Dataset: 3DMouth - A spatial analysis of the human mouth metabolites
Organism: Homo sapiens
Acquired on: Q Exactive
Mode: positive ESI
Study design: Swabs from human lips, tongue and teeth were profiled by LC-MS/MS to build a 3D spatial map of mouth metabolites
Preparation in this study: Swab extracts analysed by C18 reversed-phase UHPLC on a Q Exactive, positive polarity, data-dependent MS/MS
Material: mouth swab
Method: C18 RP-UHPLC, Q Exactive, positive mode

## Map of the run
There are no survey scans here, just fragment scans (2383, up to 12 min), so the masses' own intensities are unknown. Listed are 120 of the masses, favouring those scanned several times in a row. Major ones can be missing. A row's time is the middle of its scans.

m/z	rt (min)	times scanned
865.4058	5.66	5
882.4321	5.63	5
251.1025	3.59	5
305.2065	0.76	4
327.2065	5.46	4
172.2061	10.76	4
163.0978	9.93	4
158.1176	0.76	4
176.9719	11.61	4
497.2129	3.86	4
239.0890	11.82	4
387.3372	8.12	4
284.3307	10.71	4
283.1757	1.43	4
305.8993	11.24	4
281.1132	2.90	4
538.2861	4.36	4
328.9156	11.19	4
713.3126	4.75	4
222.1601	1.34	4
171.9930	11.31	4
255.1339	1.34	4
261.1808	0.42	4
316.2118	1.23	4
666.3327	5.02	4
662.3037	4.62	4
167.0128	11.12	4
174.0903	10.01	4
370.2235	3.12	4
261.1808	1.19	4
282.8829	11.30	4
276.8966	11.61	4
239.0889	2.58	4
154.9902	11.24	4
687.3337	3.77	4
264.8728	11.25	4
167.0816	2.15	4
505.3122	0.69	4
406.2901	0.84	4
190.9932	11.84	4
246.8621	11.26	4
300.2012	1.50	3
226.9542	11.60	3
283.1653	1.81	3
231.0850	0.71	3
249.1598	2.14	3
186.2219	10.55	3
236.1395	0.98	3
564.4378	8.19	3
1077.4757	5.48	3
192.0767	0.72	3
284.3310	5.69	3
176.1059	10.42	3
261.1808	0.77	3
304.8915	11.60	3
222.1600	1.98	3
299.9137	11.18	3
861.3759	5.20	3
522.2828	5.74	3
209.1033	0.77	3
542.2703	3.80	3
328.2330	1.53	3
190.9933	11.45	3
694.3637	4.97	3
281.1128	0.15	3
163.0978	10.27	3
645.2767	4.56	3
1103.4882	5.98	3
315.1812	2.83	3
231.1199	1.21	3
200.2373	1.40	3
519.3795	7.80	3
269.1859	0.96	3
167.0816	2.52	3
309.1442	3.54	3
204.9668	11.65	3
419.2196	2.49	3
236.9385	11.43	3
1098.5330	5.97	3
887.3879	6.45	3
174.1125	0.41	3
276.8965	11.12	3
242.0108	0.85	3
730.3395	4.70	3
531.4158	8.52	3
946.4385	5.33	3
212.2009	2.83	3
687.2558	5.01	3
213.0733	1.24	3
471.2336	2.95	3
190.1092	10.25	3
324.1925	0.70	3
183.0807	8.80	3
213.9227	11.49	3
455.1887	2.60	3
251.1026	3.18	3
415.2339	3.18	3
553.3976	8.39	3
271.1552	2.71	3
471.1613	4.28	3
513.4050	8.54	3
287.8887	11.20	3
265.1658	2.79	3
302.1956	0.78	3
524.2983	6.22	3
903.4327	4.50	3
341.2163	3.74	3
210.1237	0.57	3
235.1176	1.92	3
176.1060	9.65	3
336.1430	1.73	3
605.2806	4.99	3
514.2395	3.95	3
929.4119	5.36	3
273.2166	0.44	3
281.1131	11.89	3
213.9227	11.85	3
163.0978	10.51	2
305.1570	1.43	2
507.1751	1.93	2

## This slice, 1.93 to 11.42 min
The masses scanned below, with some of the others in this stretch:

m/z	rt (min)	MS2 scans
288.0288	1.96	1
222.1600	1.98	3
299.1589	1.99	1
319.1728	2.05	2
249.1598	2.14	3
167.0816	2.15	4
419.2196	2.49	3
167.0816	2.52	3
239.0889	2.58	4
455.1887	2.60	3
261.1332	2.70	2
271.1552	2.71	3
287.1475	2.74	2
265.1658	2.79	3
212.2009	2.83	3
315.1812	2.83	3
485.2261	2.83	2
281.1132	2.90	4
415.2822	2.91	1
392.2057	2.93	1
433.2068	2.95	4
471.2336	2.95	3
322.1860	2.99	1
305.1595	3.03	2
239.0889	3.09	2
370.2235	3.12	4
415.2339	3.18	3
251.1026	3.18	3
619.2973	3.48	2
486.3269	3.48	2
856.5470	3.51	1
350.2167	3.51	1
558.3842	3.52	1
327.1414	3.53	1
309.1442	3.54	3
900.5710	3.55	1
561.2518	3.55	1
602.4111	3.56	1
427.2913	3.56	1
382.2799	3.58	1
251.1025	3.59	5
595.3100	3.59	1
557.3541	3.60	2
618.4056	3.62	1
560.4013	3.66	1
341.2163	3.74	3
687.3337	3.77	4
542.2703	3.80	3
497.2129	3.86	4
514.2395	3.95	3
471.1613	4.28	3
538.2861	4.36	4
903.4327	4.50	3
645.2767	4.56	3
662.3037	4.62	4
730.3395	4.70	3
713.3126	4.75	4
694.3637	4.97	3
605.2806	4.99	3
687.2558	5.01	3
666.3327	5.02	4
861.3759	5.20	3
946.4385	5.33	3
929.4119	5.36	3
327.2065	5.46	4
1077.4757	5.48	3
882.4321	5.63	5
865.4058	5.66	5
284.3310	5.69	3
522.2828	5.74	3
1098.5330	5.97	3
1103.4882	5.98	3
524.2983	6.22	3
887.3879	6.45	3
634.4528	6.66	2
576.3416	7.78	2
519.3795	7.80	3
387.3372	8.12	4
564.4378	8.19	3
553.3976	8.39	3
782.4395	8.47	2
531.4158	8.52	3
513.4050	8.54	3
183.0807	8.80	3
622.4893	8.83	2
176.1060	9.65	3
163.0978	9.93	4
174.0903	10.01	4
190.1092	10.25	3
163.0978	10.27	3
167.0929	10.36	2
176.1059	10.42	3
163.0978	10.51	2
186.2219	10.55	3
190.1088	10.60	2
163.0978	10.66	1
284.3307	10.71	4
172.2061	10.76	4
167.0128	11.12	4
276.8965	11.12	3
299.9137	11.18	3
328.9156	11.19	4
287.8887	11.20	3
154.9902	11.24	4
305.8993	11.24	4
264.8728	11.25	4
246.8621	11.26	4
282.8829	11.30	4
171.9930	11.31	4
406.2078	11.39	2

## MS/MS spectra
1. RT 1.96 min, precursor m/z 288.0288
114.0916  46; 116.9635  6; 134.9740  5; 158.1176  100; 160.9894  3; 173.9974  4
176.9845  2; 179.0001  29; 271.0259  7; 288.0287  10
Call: Probably not a sample metabolite as such: iron adduct ion, FeC10H16O6+. This scan alone may not settle the call. Estimated probability 0.65.

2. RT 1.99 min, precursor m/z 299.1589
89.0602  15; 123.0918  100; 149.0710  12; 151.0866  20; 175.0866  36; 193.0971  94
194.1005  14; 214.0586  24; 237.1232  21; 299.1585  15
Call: Best ion formula, uncertain: C14H23N2O5+. Estimated probability 0.81.
Peak assignments:
89.0602 C4H9O2+
123.0918 C7H11N2+
149.0710 C8H9N2O+
151.0866 C8H11N2O+
193.0971 C10H13N2O2+
237.1232 C12H17N2O3+
299.1585 C14H23N2O5+ (precursor)

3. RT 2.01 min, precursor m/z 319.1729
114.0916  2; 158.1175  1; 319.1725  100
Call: The ion is C13H28NaO7+. Another ion of the same compound would help confirm this.

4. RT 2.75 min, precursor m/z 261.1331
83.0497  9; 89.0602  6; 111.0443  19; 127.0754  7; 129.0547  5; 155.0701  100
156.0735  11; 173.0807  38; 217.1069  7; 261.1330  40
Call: Probably not a sample metabolite as such: magnesium adduct ion, MgC12H19N3O2+. Estimated probability 0.65.

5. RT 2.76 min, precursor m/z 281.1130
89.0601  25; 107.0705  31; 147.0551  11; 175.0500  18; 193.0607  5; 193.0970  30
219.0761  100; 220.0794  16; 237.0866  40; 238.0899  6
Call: Low-mass fragments fit 89.0601 C4H9O2+. Commonly read as 89.0601 (polyethylene glycol unit), though other structures fit. Formula candidates: C13H17N2O5+, score 0.37.

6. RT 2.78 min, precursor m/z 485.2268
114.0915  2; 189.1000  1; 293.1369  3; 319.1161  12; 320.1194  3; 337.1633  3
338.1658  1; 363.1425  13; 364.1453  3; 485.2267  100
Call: Ion C25H30N6NaO3+, likely [M+Na]+ of C25H30N6O3; structure open. Estimated probability 0.79.
Peak assignments:
114.0915 C6H12NO+
485.2267 C25H30N6NaO3+ (precursor)

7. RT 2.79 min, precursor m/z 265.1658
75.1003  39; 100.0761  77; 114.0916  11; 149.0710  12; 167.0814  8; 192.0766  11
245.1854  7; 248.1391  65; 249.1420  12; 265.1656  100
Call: Best ion formula, uncertain: C13H21N4O2+. This scan alone may not settle the call. Estimated probability 0.72.
Peak assignments:
100.0761 C5H10NO+
114.0916 C6H12NO+
149.0710 C8H9N2O+
167.0814 C8H11N2O2+
192.0766 C9H10N3O2+
248.1391 C13H18N3O2+
265.1656 C13H21N4O2+ (precursor)

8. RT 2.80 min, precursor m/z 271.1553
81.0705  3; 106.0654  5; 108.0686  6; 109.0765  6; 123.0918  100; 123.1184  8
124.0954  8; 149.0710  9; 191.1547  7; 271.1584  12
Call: Ion C15H19N4O+, likely [M+H]+ of C15H18N4O; structure open. Estimated probability 0.74. Likely class: Benzene and substituted derivatives. This scan alone may not settle the call.
Candidates for C15H18N4O [M+H]+, with the chance of each:
1,3-bis(3-amino-4-methylphenyl)urea, Cc1ccc(NC(=O)Nc2ccc(C)c(N)c2)cc1N (0.12)
1,3-bis(5-amino-2-methylphenyl)urea, Cc1ccc(N)cc1NC(=O)Nc1cc(N)ccc1C (0.10)
not listed (0.78)
Peak assignments:
106.0654 C7H8N+
109.0765 C6H9N2+
123.0918 C7H11N2+
123.1184 C9H15+
149.0710 C8H9N2O+
271.1584 C15H19N4O+ (precursor)

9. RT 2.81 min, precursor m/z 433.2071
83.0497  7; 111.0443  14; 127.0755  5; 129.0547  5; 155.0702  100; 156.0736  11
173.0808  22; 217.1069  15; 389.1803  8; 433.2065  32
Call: [M+H]+ of C20H32O10; best candidate, uncertain: 1,4,7,14,17,20-hexaoxacyclohexacosane-8,13,21,26-tetrone, O=C1CCCCC(=O)OCCOCCOC(=O)CCCCC(=O)OCCOCCO1. Estimated probability 0.67. Likely class: Carboxylic acids and derivatives.
Candidates for C20H32O10 [M+H]+, with the chance of each:
1,4,7,14,17,20-hexaoxacyclohexacosane-8,13,21,26-tetrone, O=C1CCCCC(=O)OCCOCCOC(=O)CCCCC(=O)OCCOCCO1 (0.67)
not listed (0.33)
Peak assignments:
83.0497 C5H7O+
111.0443 C6H7O2+
127.0755 C7H11O2+
129.0547 C6H9O3+
173.0808 C8H13O4+
217.1069 C10H17O5+
389.1803 C18H29O9+
433.2065 C20H33O10+ (precursor)

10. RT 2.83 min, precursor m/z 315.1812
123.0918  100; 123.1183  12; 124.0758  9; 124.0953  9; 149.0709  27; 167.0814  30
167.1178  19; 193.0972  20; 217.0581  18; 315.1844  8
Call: Best ion formula, uncertain: C14H28NaO6+. Another ion of the same compound would help confirm this. Much of the strong signal is not assigned to this ion.

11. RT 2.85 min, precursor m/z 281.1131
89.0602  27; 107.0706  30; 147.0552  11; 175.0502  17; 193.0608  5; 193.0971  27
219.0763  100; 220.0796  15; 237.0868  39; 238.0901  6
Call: Formula candidates: C13H17N2O5+, score 0.60. The first would be C13H16N2O5 as [M+H]+. If C13H17N2O5+: peaks explained: 237.0868 C11H13N2O4+, 219.0763 C11H11N2O3+, 193.0971 C10H13N2O2+, 193.0608 C9H9N2O3+, 175.0502 C9H7N2O2+, 147.0552 C8H7N2O+, 107.0706 C4H11O3+, 89.0602 C4H9O2+.

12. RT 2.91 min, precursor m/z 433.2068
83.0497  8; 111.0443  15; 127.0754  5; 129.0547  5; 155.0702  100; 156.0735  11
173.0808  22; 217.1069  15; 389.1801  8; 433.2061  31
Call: [M+H]+ of C20H32O10; best candidate, uncertain: 1,4,7,14,17,20-hexaoxacyclohexacosane-8,13,21,26-tetrone, O=C1CCCCC(=O)OCCOCCOC(=O)CCCCC(=O)OCCOCCO1. Estimated probability 0.67. Likely class: Carboxylic acids and derivatives.
Candidates for C20H32O10 [M+H]+, with the chance of each:
1,4,7,14,17,20-hexaoxacyclohexacosane-8,13,21,26-tetrone, O=C1CCCCC(=O)OCCOCCOC(=O)CCCCC(=O)OCCOCCO1 (0.67)
not listed (0.33)
Peak assignments:
83.0497 C5H7O+
111.0443 C6H7O2+
127.0754 C7H11O2+
129.0547 C6H9O3+
173.0808 C8H13O4+
217.1069 C10H17O5+
389.1801 C18H29O9+
433.2061 C20H33O10+ (precursor)

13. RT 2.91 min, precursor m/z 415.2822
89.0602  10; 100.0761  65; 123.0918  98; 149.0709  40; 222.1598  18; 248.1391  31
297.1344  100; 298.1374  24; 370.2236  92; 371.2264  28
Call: Neutral losses: C2H7N to 370.2236. Low-mass fragments fit 89.0602 C4H9O2+.

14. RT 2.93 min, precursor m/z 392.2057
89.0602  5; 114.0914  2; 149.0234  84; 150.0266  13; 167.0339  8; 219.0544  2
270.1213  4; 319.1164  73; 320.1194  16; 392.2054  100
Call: Ion C20H27N5NaO2+, likely [M+Na]+ of C20H27N5O2; structure open. Another ion of the same compound would help confirm this. Estimated probability 0.83.
Peak assignments:
270.1213 C13H17N3NaO2+
319.1164 C16H16N4NaO2+
392.2054 C20H27N5NaO2+ (precursor)

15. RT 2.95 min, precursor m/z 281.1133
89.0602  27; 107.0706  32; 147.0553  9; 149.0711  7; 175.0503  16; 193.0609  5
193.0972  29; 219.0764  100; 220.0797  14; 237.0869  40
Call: Best ion formula, uncertain: C13H17N2O5+. This scan alone may not settle the call. Estimated probability 0.85.
Candidates, with the chance of each:
Cc1ccc(NC(=O)OCCO)cc1NC(=O)OCCO as [M+H-H2O]+ (0.24)
C=COC(=O)Nc1cc(NC(=O)OCCO)ccc1C as [M+H]+ (in silico) (0.03)
not listed (0.73)
Peak assignments:
89.0602 C4H9O2+
107.0706 C4H11O3+
147.0553 C8H7N2O+
149.0711 C8H9N2O+
175.0503 C9H7N2O2+
193.0609 C9H9N2O3+
193.0972 C10H13N2O2+
219.0764 C11H11N2O3+
237.0869 C11H13N2O4+

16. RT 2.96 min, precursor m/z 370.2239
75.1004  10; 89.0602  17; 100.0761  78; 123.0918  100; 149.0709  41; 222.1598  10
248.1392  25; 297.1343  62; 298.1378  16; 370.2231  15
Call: Ion C20H28N5O2+, likely [M+H]+ of C20H27N5O2; structure open. Estimated probability 0.90.
Peak assignments:
100.0761 C5H10NO+
123.0918 C7H11N2+
149.0709 C8H9N2O+
222.1598 C12H20N3O+
248.1392 C13H18N3O2+
297.1343 C16H17N4O2+
370.2231 C20H28N5O2+ (precursor)

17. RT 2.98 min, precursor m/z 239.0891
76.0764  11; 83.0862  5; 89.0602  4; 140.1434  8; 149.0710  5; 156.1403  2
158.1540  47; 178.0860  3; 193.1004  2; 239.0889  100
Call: The ion is C10H16NaO5+. Another ion of the same compound would help confirm this.

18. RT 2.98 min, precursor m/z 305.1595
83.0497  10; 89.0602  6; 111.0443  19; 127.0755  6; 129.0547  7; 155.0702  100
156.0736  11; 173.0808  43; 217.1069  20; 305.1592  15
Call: Ion C14H25O7+, likely [M+H]+ of C14H24O7; structure open. Estimated probability 0.87.
Candidates, with the chance of each:
1,4,7,10,13-pentaoxacyclononadecane-14,19-dione, O=C1CCCCC(=O)OCCOCCOCCOCCO1 as [M+H]+ (0.37)
bis[2-(2-hydroxyethoxy)ethyl] hexanedioate, O=C(CCCCC(=O)OCCOCCO)OCCOCCO as [M+H-H2O]+ (0.08)
not listed (0.55)
Peak assignments:
83.0497 C5H7O+
89.0602 C4H9O2+
111.0443 C6H7O2+
127.0755 C7H11O2+
129.0547 C6H9O3+
173.0808 C8H13O4+
217.1069 C10H17O5+
305.1592 C14H25O7+ (precursor)

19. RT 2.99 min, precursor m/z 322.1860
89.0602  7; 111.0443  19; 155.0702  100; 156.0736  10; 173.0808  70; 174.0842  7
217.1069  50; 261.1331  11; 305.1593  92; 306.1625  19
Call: Elutes with scan 18, and together they fit one molecule, C14H24O7, as [M+H]+ there and [M+NH4]+ here. [M+NH4]+ of C14H24O7; best candidate, uncertain: 1,4,7,10,13-pentaoxacyclononadecane-14,19-dione, O=C1CCCCC(=O)OCCOCCOCCOCCO1. Estimated probability 0.53.
Candidates for C14H24O7 [M+NH4]+, with the chance of each:
1,4,7,10,13-pentaoxacyclononadecane-14,19-dione, O=C1CCCCC(=O)OCCOCCOCCOCCO1 (0.53)
not listed (0.47)
Peak assignments:
89.0602 C4H9O2+
111.0443 C6H7O2+
173.0808 C8H13O4+
217.1069 C10H17O5+
261.1331 C12H21O6+
305.1593 C14H25O7+

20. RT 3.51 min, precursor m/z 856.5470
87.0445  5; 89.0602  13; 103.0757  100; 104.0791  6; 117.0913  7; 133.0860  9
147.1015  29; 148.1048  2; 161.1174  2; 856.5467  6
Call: [M+NH4]+ of C38H78O19; best candidate, uncertain: COCCOCCOCCOCCOCCOCCOCCOCCOCCOCCOCCOCCOCCOCCOCCOCCOCCOCCOC. Estimated probability 0.66.
Candidates for C38H78O19 [M+NH4]+, with the chance of each:
COCCOCCOCCOCCOCCOCCOCCOCCOCCOCCOCCOCCOCCOCCOCCOCCOCCOCCOC (0.66)
not listed (0.34)
Peak assignments:
87.0445 C4H7O2+
89.0602 C4H9O2+
103.0757 C5H11O2+
117.0913 C6H13O2+
133.0860 C6H13O3+
147.1015 C7H15O3+
856.5467 C38H82NO19+ (precursor)

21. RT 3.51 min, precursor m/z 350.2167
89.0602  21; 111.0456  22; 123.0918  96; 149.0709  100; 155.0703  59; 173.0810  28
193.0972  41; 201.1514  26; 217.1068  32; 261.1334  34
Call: Low-mass fragments fit 89.0602 C4H9O2+. Commonly read as 89.0602 (polyethylene glycol unit), though other structures fit.

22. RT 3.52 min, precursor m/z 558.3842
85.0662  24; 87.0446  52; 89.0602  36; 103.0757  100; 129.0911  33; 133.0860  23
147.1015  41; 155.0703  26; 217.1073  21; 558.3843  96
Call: Ion C26H56NO11+, likely [M+NH4]+ of C26H52O11; structure open. This scan alone may not settle the call. Estimated probability 0.78.
Candidates, with the chance of each:
COCCOCCOCCOCCOCCOCCOCCOCCOCCCCC(=O)OC(C)(C)C as [M+NH4]+ (in silico) (0.06)
CCCNCCOCCOCCOCCOCCOCCOCCOCCOCCOCCOCCOC as [M+H]+ (0.05)
not listed (0.89)
Peak assignments:
85.0662 C5H9O+
87.0446 C4H7O2+
89.0602 C4H9O2+
103.0757 C5H11O2+
129.0911 C7H13O2+
133.0860 C6H13O3+
147.1015 C7H15O3+
217.1073 C10H17O5+
558.3843 C26H56NO11+ (precursor)

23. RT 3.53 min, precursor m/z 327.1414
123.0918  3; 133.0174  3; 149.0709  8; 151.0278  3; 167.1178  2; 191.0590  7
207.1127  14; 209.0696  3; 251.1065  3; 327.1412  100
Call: Probably not a sample metabolite as such: calcium adduct ion, CaC14H27N2O2S+. Estimated probability 0.51.

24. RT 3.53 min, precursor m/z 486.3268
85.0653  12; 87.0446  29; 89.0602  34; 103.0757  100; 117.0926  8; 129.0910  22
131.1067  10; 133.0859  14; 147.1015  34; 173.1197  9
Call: [M+NH4]+ of C22H44O10; best candidate, uncertain: C=CCOCCOCCOCCOCCOCCOCCOCCOCCOCCOC. Estimated probability 0.61. Likely class: Organooxygen compounds.
Candidates for C22H44O10 [M+NH4]+, with the chance of each:
C=CCOCCOCCOCCOCCOCCOCCOCCOCCOCCOC (0.61)
not listed (0.39)
Peak assignments:
85.0653 C5H9O+
87.0446 C4H7O2+
89.0602 C4H9O2+
103.0757 C5H11O2+
117.0926 C6H13O2+
129.0910 C7H13O2+
131.1067 C7H15O2+
133.0859 C6H13O3+
147.1015 C7H15O3+

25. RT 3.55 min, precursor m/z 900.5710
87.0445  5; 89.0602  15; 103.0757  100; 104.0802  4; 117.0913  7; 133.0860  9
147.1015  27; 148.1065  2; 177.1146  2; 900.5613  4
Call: Ion C40H86NO20+, likely [M+NH4]+ of C40H82O20; structure open. Estimated probability 0.80.
Candidates for C40H82O20 [M+NH4]+, with the chance of each:
COCCOCCOCCOCCOCCOCCOCCOCCOCCOCCOCCOCCOCCOCCOCCOCCOCCOCCOCCOC (in silico) (0.17)
not listed (0.83)
Peak assignments:
87.0445 C4H7O2+
89.0602 C4H9O2+
103.0757 C5H11O2+
117.0913 C6H13O2+
133.0860 C6H13O3+
147.1015 C7H15O3+

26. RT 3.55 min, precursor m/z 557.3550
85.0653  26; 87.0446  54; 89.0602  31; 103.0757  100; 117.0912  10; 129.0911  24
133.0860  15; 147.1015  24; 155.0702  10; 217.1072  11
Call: [M+H]+ of C26H52O12; best candidate, uncertain: C=CCOCCOCCOCCOCCOCCOCCOCCOCCOCCOCCOCCOC. Estimated probability 0.60.
Candidates for C26H52O12 [M+H]+, with the chance of each:
C=CCOCCOCCOCCOCCOCCOCCOCCOCCOCCOCCOCCOC (0.60)
COCCOCCOCCOCCOCCOCCOCCOCCOCCOCCOC1CCCCO1 (0.06)
C=COCCCOCCOCCOCCOCCOCCOCCOCCOCCOCCOCCOC (0.03)
not listed (0.31)
Peak assignments:
85.0653 C5H9O+
87.0446 C4H7O2+
89.0602 C4H9O2+
103.0757 C5H11O2+
117.0912 C6H13O2+
129.0911 C7H13O2+
133.0860 C6H13O3+
147.1015 C7H15O3+
217.1072 C10H17O5+

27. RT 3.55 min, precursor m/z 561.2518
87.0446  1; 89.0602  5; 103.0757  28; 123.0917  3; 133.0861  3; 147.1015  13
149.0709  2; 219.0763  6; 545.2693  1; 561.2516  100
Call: Ion C24H42NaO13+, likely [M+Na]+ of C24H42O13; structure open. Another ion of the same compound would help confirm this. Estimated probability 0.83.
Peak assignments:
87.0446 C4H7O2+
89.0602 C4H9O2+
103.0757 C5H11O2+
133.0861 C6H13O3+
147.1015 C7H15O3+
561.2516 C24H42NaO13+ (precursor)

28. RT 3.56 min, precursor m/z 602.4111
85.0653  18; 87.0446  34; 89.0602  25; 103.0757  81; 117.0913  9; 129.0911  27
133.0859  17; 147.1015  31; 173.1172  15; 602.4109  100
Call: Best ion formula, uncertain: C28H60NO12+. Estimated probability 0.60.
Candidates for C28H56O12 [M+NH4]+, with the chance of each:
C=CCOCCOCCOCCOCCOCCOCCOCCOCCOCCOCCOCCOC(C)C (0.11)
not listed (0.89)
Peak assignments:
85.0653 C5H9O+
87.0446 C4H7O2+
89.0602 C4H9O2+
103.0757 C5H11O2+
117.0913 C6H13O2+
129.0911 C7H13O2+
133.0859 C6H13O3+
147.1015 C7H15O3+
173.1172 C9H17O3+
602.4109 C28H60NO12+ (precursor)

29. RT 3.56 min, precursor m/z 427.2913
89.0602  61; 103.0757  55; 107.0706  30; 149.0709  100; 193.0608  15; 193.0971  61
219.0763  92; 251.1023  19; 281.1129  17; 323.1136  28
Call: Best ion formula, uncertain: C20H43O9+. Much of the strong signal is not assigned to this ion.

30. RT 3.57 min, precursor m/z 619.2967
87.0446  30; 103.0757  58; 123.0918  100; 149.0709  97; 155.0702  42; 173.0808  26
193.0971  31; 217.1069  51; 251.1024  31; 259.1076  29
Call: Low-mass fragments fit 87.0446 C4H7O2+.

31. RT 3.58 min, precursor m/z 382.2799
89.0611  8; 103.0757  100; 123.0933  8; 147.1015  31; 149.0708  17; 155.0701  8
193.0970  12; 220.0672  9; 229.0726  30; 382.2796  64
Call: Best ion formula, uncertain: C18H40NO7+. This scan alone may not settle the call. Estimated probability 0.75.
Peak assignments:
89.0611 C4H9O2+
103.0757 C5H11O2+
147.1015 C7H15O3+
382.2796 C18H40NO7+ (precursor)

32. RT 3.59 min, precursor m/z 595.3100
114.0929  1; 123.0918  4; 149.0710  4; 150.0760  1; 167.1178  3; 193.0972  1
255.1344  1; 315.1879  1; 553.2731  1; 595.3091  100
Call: Elutes with scan 26, and together they fit one molecule, C26H52O12, as [M+H]+ there and [M+K]+ here. The ion is then C26H52KO12+.

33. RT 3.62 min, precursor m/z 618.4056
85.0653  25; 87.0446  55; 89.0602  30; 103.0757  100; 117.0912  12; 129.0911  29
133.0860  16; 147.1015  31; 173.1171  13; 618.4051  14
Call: [M+NH4]+ of C28H56O13; best candidate, uncertain: C=CCOCCOCCOCCOCCOCCOCCOCCOCCOCCOCCOCCOCCOC. Estimated probability 0.58.
Candidates for C28H56O13 [M+NH4]+, with the chance of each:
C=CCOCCOCCOCCOCCOCCOCCOCCOCCOCCOCCOCCOCCOC (0.58)
COCCOCCOCCOCCOCCOCCOCCOCCOCCOCCOCCOC1CCCCO1 (0.05)
C=COCCCOCCOCCOCCOCCOCCOCCOCCOCCOCCOCCOCCOC (0.03)
not listed (0.34)
Peak assignments:
85.0653 C5H9O+
87.0446 C4H7O2+
89.0602 C4H9O2+
103.0757 C5H11O2+
117.0912 C6H13O2+
129.0911 C7H13O2+
133.0860 C6H13O3+
147.1015 C7H15O3+
173.1171 C9H17O3+
618.4051 C28H60NO13+ (precursor)

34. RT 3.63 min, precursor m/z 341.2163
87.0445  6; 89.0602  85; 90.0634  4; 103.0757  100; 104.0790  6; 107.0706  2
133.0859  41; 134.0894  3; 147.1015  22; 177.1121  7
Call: [M+H]+ of C15H32O8; a weak lead is COCCOCCOCCOCCOCCOCCOCCO or something close to it. Estimated probability 0.52. Likely class: Organooxygen compounds.
Candidates for C15H32O8 [M+H]+, with the chance of each:
COCCOCCOCCOCCOCCOCCOCCO (0.50)
not listed (0.50)
Peak assignments:
87.0445 C4H7O2+
89.0602 C4H9O2+
103.0757 C5H11O2+
133.0859 C6H13O3+
147.1015 C7H15O3+
177.1121 C8H17O4+

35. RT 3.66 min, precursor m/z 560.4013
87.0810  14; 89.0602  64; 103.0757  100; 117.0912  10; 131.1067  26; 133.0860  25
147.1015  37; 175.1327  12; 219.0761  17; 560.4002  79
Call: Best ion formula, uncertain: C26H58NO11+. Estimated probability 0.54.
Peak assignments:
87.0810 C5H11O+
89.0602 C4H9O2+
103.0757 C5H11O2+
117.0912 C6H13O2+
131.1067 C7H15O2+
133.0860 C6H13O3+
147.1015 C7H15O3+
175.1327 C9H19O3+
560.4002 C26H58NO11+ (precursor)

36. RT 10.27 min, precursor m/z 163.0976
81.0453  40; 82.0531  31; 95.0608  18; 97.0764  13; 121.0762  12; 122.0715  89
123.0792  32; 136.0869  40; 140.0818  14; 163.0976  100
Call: The ion is C8H11N4+. Estimated probability 1.00.
Peak assignments:
81.0453 C4H5N2+
95.0608 C5H7N2+
97.0764 C5H9N2+
121.0762 C7H9N2+
122.0715 C6H8N3+
136.0869 C7H10N3+
163.0976 C8H11N4+ (precursor)

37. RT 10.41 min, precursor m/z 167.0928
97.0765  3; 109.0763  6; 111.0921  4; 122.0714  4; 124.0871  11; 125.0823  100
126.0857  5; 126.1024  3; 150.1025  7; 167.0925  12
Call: Ion C7H11N4O+, likely [M+H]+ of C7H10N4O; structure open. Estimated probability 0.95.
Candidates for C7H10N4O [M+H]+, with the chance of each:
CC(=O)Nc1nc(C)nc(C)n1 (in silico) (0.06)
CC(=O)Nc1nnc(C)c(C)n1 (in silico) (0.05)
N-[6-(methylamino)pyrimidin-4-yl]acetamide, CNc1cc(NC(C)=O)ncn1 (0.04)
not listed (0.85)
Peak assignments:
109.0763 C6H9N2+
124.0871 C6H10N3+
125.0823 C5H9N4+
167.0925 C7H11N4O+ (precursor)

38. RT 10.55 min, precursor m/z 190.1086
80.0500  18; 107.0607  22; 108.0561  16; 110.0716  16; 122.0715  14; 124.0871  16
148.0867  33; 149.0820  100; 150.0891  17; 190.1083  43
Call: The ion is C9H12N5+. Estimated probability 0.97.
Peak assignments:
80.0500 C5H6N+
107.0607 C6H7N2+
108.0561 C5H6N3+
110.0716 C5H8N3+
122.0715 C6H8N3+
124.0871 C6H10N3+
148.0867 C8H10N3+
149.0820 C7H9N4+
190.1083 C9H12N5+ (precursor)

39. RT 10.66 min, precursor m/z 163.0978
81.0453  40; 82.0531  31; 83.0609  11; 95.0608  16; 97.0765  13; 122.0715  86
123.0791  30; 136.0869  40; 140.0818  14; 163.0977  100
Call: The ion is C8H11N4+. Estimated probability 1.00.
Peak assignments:
81.0453 C4H5N2+
83.0609 C4H7N2+
95.0608 C5H7N2+
97.0765 C5H9N2+
122.0715 C6H8N3+
136.0869 C7H10N3+
163.0977 C8H11N4+ (precursor)

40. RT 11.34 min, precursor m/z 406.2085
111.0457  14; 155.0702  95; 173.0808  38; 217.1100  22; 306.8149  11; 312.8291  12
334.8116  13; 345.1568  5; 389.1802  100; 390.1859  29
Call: The ion is C18H32NO9+. Estimated probability 0.99. Likely class: Carboxylic acids and derivatives.
Peak assignments:
111.0457 C6H7O2+
173.0808 C8H13O4+
345.1568 C16H25O8+
389.1802 C18H29O9+

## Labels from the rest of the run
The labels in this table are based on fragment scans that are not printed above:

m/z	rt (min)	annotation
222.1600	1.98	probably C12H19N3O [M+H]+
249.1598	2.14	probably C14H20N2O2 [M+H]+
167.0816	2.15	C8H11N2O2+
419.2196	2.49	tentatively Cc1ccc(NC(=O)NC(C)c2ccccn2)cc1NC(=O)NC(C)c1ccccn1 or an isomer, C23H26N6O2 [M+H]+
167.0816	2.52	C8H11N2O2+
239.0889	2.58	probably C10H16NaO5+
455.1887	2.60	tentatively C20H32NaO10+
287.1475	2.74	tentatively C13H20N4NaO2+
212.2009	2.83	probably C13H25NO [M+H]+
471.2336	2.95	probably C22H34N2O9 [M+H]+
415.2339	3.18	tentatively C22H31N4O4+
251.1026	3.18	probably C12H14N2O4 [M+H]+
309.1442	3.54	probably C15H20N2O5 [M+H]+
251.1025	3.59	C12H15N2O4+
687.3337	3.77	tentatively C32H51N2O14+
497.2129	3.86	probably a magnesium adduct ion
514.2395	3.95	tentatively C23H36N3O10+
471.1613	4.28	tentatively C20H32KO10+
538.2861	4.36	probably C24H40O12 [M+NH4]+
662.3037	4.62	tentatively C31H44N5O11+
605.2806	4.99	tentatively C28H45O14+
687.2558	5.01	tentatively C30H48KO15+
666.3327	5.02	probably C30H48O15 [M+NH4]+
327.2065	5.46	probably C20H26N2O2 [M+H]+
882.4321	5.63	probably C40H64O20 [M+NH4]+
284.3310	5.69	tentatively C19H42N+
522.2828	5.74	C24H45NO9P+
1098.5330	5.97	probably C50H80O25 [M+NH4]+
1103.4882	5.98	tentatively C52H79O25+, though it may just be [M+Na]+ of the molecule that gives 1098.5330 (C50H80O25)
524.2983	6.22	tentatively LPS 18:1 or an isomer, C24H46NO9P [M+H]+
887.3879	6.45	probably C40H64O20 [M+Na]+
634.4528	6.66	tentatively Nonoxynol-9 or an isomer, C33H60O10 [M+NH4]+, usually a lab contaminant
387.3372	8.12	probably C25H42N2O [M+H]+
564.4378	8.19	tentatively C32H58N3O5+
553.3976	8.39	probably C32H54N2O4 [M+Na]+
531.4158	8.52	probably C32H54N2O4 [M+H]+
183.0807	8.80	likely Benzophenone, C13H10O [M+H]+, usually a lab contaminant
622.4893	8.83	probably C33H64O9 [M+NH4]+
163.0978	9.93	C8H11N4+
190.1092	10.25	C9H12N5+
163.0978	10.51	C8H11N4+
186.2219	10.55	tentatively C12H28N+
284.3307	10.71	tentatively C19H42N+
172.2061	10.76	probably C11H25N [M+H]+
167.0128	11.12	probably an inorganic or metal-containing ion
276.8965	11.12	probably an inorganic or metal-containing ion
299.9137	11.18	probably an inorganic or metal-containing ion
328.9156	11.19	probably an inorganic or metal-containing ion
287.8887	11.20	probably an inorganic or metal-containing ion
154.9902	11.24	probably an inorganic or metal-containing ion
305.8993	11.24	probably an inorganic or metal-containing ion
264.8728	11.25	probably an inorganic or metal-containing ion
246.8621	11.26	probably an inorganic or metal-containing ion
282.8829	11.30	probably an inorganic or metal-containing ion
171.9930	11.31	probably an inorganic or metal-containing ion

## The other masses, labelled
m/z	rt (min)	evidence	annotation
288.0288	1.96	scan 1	probably an iron adduct ion
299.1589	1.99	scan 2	tentatively C14H23N2O5+
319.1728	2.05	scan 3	probably C13H28NaO7+
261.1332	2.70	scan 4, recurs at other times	probably a magnesium adduct ion (perhaps background, or a peak's tail)
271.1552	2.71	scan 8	probably C15H18N4O [M+H]+
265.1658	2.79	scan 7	tentatively C13H21N4O2+
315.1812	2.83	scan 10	tentatively C14H28NaO6+ (the spectrum may be mixed)
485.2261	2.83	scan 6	probably C25H30N6O3 [M+Na]+
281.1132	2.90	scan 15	tentatively C13H17N2O5+
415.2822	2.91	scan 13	unknown
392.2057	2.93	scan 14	probably C20H27N5O2 [M+Na]+
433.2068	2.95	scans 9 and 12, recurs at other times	tentatively 1,4,7,14,17,20-hexaoxacyclohexacosane-8,13,21,26-tetrone, C20H32O10 [M+H]+, usually a lab contaminant (perhaps background, or a peak's tail)
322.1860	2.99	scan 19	tentatively 1,4,7,10,13-pentaoxacyclononadecane-14,19-dione, C14H24O7 [M+NH4]+, usually a lab contaminant
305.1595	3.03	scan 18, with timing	probably [M+H]+ of the molecule that gives 322.1860 (C14H24O7), usually a lab contaminant
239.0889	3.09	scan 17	probably C10H16NaO5+
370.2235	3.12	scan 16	probably C20H27N5O2 [M+H]+
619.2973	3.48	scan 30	unknown
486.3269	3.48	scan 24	tentatively C=CCOCCOCCOCCOCCOCCOCCOCCOCCOCCOC, C22H44O10 [M+NH4]+, usually a lab contaminant
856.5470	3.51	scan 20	tentatively COCCOCCOCCOCCOCCOCCOCCOCCOCCOCCOCCOCCOCCOCCOCCOCCOCCOCCOC, C38H78O19 [M+NH4]+, usually a lab contaminant
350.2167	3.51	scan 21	unknown
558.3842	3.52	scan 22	probably C26H52O11 [M+NH4]+, in a PEG-type series, so probably a contaminant
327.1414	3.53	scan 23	probably a calcium adduct ion
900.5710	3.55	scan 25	probably C40H82O20 [M+NH4]+, in a PEG-type series, so probably a contaminant
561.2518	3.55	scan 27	probably C24H42O13 [M+Na]+, in a PEG-type series, so probably a contaminant
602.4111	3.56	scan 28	tentatively C28H60NO12+, in a PEG-type series, so probably a contaminant
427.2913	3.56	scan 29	tentatively C20H43O9+ (the spectrum may be mixed)
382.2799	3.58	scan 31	tentatively C18H40NO7+, in a PEG-type series, so probably a contaminant
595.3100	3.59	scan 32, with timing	probably [M+K]+ of the molecule that gives 557.3541 (tentatively C=CCOCCOCCOCCOCCOCCOCCOCCOCCOCCOCCOCCOC), usually a lab contaminant
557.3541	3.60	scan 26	tentatively C=CCOCCOCCOCCOCCOCCOCCOCCOCCOCCOCCOCCOC, C26H52O12 [M+H]+, usually a lab contaminant
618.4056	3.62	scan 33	tentatively C=CCOCCOCCOCCOCCOCCOCCOCCOCCOCCOCCOCCOCCOC, C28H56O13 [M+NH4]+, usually a lab contaminant
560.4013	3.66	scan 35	tentatively C26H58NO11+
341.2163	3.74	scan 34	tentatively COCCOCCOCCOCCOCCOCCOCCO or an isomer, C15H32O8 [M+H]+, usually a lab contaminant
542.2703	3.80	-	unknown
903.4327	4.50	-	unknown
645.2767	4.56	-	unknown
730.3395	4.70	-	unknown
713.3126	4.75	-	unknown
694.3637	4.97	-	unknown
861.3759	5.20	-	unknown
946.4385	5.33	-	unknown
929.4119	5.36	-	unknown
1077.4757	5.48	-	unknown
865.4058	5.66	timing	probably [M+H]+ of the molecule that gives 882.4321 (C40H64O20)
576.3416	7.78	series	probably a PEG-type polymer or detergent, in a series 44.026 Da apart in neutral mass
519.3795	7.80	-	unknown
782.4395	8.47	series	probably a PEG-type polymer or detergent, in a series 44.026 Da apart in neutral mass
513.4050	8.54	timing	probably [M+H-H2O]+ of the molecule that gives 531.4158 (C32H54N2O4)
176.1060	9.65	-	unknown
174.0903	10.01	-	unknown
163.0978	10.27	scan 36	C8H11N4+
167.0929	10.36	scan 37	probably C7H10N4O [M+H]+
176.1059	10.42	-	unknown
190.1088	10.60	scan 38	C9H12N5+
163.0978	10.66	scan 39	C8H11N4+
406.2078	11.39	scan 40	C18H32NO9+

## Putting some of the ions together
- At 2.99 min, 2 masses probably come from one molecule, tentatively 1,4,7,10,13-pentaoxacyclononadecane-14,19-dione (C14H24O7), usually a lab contaminant: 322.1860 [M+NH4]+ and 305.1595 [M+H]+.
- At 3.60 min, 2 masses probably come from one molecule, tentatively C=CCOCCOCCOCCOCCOCCOCCOCCOCCOCCOCCOCCOC (C26H52O12), usually a lab contaminant: 557.3541 [M+H]+ and 595.3100 [M+K]+.
- At 5.63 min, 2 masses probably come from one molecule, C40H64O20: 882.4321 [M+NH4]+ and 865.4058 [M+H]+.
- At 8.52 min, 2 masses probably come from one molecule, C32H54N2O4: 531.4158 [M+H]+ and 513.4050 [M+H-H2O]+.